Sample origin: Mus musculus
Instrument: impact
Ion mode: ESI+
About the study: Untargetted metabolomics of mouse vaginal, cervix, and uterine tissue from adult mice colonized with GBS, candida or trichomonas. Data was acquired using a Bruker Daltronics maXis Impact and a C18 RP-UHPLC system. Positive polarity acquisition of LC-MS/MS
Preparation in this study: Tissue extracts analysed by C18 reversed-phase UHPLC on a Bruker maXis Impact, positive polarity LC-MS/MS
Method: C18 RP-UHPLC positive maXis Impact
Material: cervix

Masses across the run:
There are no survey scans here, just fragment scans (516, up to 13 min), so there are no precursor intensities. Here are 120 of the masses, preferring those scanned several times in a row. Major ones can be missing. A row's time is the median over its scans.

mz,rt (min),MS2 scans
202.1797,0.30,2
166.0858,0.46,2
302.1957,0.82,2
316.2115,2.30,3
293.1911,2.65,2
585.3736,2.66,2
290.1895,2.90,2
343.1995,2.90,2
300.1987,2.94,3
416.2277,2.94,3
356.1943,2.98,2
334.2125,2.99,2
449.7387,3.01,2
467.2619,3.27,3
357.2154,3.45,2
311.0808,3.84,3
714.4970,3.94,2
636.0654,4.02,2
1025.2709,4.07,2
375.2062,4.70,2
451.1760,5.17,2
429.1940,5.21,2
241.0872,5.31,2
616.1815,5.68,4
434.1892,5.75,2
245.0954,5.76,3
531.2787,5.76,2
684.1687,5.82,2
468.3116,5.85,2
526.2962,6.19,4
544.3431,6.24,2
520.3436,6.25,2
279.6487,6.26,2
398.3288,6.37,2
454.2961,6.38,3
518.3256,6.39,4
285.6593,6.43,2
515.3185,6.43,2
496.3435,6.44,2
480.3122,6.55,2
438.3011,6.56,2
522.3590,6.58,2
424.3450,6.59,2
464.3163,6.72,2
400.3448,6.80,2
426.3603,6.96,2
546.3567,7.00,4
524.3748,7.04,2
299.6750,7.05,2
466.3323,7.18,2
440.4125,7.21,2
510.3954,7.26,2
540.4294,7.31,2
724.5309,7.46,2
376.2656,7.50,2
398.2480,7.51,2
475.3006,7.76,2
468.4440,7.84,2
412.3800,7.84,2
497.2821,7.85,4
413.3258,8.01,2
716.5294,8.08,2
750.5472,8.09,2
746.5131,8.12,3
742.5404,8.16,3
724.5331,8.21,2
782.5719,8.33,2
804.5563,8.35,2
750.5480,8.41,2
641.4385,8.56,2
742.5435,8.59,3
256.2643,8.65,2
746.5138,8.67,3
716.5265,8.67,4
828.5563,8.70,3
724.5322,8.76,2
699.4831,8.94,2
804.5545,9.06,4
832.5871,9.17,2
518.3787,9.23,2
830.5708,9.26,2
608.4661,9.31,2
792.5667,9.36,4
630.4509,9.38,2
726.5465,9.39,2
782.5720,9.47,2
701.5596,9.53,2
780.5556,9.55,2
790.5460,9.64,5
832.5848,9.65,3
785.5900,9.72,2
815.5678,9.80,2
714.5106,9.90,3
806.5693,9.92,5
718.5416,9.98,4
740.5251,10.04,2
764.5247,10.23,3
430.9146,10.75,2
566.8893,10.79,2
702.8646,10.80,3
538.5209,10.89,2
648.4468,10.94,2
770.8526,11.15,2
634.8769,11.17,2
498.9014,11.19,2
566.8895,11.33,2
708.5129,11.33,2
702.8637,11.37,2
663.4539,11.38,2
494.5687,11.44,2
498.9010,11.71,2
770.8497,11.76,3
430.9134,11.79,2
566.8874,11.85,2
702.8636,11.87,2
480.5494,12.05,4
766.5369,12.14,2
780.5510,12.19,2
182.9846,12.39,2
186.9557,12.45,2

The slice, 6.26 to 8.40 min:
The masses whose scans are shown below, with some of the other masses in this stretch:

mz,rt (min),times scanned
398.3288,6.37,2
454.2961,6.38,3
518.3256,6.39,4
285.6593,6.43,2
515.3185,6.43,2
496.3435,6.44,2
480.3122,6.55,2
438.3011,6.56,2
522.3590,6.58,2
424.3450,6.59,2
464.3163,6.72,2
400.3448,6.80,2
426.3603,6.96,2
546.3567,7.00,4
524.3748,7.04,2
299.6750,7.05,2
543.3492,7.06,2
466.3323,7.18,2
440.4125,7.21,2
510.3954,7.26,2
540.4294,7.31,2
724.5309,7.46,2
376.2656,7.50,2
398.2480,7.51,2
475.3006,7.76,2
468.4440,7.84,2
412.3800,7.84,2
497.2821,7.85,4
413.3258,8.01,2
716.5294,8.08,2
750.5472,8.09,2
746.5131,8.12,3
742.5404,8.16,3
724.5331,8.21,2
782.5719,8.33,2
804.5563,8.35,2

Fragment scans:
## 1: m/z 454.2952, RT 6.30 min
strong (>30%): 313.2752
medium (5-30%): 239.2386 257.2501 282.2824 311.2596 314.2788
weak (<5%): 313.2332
Lipid: LPE 16:0 (C21H44NO7P, [M+H]+).

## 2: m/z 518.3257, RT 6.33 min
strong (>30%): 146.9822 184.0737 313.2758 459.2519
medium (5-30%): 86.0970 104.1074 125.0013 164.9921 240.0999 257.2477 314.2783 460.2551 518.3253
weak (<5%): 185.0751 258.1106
Tentative: LPC 16:0 (C24H50NO7P, [M+Na]+). Branching and the place of the chain on the backbone are not determined.

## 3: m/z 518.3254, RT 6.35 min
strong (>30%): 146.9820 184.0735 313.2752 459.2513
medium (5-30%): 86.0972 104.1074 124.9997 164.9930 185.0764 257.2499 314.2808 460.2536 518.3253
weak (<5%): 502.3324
C24H50NO7P, [M+Na]+: LPC 16:0 or an isomer (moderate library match).

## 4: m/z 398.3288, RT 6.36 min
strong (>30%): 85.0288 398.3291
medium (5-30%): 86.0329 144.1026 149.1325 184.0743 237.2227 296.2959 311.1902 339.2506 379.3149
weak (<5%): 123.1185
The ion is C23H44NO4+. Confidence 1.00.

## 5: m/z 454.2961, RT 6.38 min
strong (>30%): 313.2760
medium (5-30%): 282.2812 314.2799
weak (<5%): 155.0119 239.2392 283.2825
[M+H]+ of LPE 16:0, C21H44NO7P (rule-based lipid annotation).

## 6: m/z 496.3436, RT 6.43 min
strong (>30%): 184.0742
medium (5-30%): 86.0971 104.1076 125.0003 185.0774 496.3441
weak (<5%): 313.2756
Comes out with scan 2, and together they fit one molecule, C24H50NO7P, as [M+Na]+ there and [M+H]+ here. LPC 16:0, C24H50NO7P, [M+H]+; lysophosphatidylcholine by its class-specific fragments.

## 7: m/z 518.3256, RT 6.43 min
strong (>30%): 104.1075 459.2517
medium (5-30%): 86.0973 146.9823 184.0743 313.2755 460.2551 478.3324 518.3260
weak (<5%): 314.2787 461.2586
Appears at about the same time as scan 6, and the two masses fit one molecule, C24H50NO7P, as [M+H]+ there and [M+Na]+ here. Tentative: LPC 16:0 (C24H50NO7P, [M+Na]+). The spectrum gives chain length, not branching or attachment site.

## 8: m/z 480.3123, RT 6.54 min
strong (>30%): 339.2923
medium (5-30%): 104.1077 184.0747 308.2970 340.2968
The ion is C23H47NO7P+. Confidence 1.00. Likely class: Glycerophospholipids.

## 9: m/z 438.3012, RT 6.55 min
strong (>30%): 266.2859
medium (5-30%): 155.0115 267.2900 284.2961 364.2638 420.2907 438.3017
LPE O-16:1, C21H44NO6P, [M+H]+ (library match). The chain is known only by its carbons and double bonds.

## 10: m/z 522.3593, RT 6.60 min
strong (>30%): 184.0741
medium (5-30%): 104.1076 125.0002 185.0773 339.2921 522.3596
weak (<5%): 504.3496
Lipid: LPC 18:1 (C26H52NO7P, [M+H]+). The chain is known only by its carbons and double bonds.

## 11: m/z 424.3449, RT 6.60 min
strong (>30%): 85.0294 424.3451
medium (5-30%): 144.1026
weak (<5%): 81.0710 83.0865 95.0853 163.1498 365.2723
acylcarnitine; CAR 18:2; C25H45NO4; [M+H]+.

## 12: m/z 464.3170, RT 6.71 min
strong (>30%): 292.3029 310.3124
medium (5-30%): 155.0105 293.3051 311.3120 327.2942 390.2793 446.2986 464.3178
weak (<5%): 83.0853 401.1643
Ion C23H47NO6P+, likely [M+H]+ of C23H46NO6P; structure open. Confidence 0.98.
Ranked candidates for C23H46NO6P [M+H]+:
0.14 CCCCCC=CCC=CCCCCCCCCNCCOP(=O)(O)OCC(O)CO (in silico)
0.86 other

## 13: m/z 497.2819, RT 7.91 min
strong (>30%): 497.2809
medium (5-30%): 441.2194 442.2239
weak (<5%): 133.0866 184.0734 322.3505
Tentatively Cc1c(C)c(S(=O)(=O)NC(N)=NCCCC(N)C(=O)OC(C)(C)C)c(C)c2c1OC(C)(C)CC2 (C24H40N4O5S, [M+H]+). A better scan would help confirm this. Confidence 0.51.
Ranked candidates for C24H40N4O5S [M+H]+:
0.51 Cc1c(C)c(S(=O)(=O)NC(N)=NCCCC(N)C(=O)OC(C)(C)C)c(C)c2c1OC(C)(C)CC2
0.49 other

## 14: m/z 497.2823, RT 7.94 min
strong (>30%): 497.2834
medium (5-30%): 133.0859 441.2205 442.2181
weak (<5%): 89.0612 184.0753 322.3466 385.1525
Tentatively bis(2,4-ditert-butylphenyl) hydrogen phosphate, CC(C)(C)c1ccc(OP(=O)(O)Oc2ccc(C(C)(C)C)cc2C(C)(C)C)c(C(C)(C)C)c1 (C28H43O4P, [M+Na]+). Another ion of the same compound would help confirm this. Confidence 0.54.

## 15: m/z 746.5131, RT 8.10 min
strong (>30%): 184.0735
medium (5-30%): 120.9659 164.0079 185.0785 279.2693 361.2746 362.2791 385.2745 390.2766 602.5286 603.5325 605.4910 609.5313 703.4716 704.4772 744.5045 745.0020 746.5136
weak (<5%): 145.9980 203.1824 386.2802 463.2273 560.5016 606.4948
Best ion formula, uncertain: C41H74NNaO7P+. Confidence 0.59.

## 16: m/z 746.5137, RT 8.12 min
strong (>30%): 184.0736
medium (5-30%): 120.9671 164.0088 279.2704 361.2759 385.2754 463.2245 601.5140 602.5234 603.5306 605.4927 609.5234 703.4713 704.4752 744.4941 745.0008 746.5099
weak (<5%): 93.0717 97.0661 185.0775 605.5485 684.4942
Best ion formula, uncertain: C41H74NNaO7P+. Confidence 0.59.

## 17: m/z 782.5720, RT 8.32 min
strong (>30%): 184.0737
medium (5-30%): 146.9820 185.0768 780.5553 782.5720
Best ion formula, uncertain: C44H81NO8P+. Confidence 0.70. Likely class: Glycerophospholipids.

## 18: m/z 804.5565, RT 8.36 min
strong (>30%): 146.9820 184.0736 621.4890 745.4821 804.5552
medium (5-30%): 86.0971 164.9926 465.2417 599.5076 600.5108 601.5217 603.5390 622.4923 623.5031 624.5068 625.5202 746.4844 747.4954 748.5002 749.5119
Tentatively the lipid PC 36:4 (C44H80NO8P, [M+Na]+). Confidence 0.60.

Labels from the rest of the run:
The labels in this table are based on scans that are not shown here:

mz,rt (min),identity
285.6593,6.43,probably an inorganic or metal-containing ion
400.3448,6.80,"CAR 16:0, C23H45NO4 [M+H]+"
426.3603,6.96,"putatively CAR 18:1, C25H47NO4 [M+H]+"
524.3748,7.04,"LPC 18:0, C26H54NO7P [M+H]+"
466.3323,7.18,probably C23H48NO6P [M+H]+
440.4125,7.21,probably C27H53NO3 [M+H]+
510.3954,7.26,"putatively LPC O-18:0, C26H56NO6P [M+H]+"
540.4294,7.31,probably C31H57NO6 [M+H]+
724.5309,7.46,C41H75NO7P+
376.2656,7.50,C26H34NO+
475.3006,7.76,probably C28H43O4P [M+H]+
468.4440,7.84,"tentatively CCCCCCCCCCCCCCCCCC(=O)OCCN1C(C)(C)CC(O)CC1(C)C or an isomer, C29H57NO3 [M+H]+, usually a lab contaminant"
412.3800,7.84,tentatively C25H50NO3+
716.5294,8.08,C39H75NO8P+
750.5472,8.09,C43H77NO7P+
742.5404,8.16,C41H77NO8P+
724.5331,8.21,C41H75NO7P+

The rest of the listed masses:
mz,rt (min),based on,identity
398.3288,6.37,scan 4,C23H44NO4+
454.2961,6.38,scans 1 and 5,"LPE 16:0, C21H44NO7P [M+H]+"
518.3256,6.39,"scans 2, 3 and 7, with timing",probably [M+Na]+ of the molecule that gives 496.3435 (LPC 16:0)
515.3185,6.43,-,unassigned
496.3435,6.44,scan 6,"LPC 16:0, C24H50NO7P [M+H]+"
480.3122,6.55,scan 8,C23H47NO7P+
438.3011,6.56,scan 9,"putatively LPE O-16:1, C21H44NO6P [M+H]+"
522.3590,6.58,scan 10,"LPC 18:1, C26H52NO7P [M+H]+"
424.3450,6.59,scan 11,"CAR 18:2, C25H45NO4 [M+H]+"
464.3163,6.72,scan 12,probably C23H46NO6P [M+H]+
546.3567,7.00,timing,probably [M+Na]+ of the molecule that gives 524.3748 (LPC 18:0)
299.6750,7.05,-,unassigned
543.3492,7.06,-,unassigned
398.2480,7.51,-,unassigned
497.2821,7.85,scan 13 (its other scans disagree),"tentatively Cc1c(C)c(S(=O)(=O)NC(N)=NCCCC(N)C(=O)OC(C)(C)C)c(C)c2c1OC(C)(C)CC2, C24H40N4O5S [M+H]+"
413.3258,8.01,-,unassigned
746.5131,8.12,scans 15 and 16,tentatively C41H74NNaO7P+
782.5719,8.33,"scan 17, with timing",probably [M+H]+ of the molecule that gives 804.5563 (tentatively PC 36:4)
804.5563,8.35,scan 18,"tentatively PC 36:4, C44H80NO8P [M+Na]+"

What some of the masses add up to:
- At 6.44 min, 2 masses probably come from one molecule, LPC 16:0 (C24H50NO7P): 496.3435 [M+H]+ and 518.3256 [M+Na]+.
- At 7.04 min, 2 masses probably come from one molecule, LPC 18:0 (C26H54NO7P): 524.3748 [M+H]+ and 546.3567 [M+Na]+.
- At 8.35 min, 2 masses probably come from one molecule, tentatively PC 36:4 (C44H80NO8P): 804.5563 [M+Na]+ and 782.5719 [M+H]+.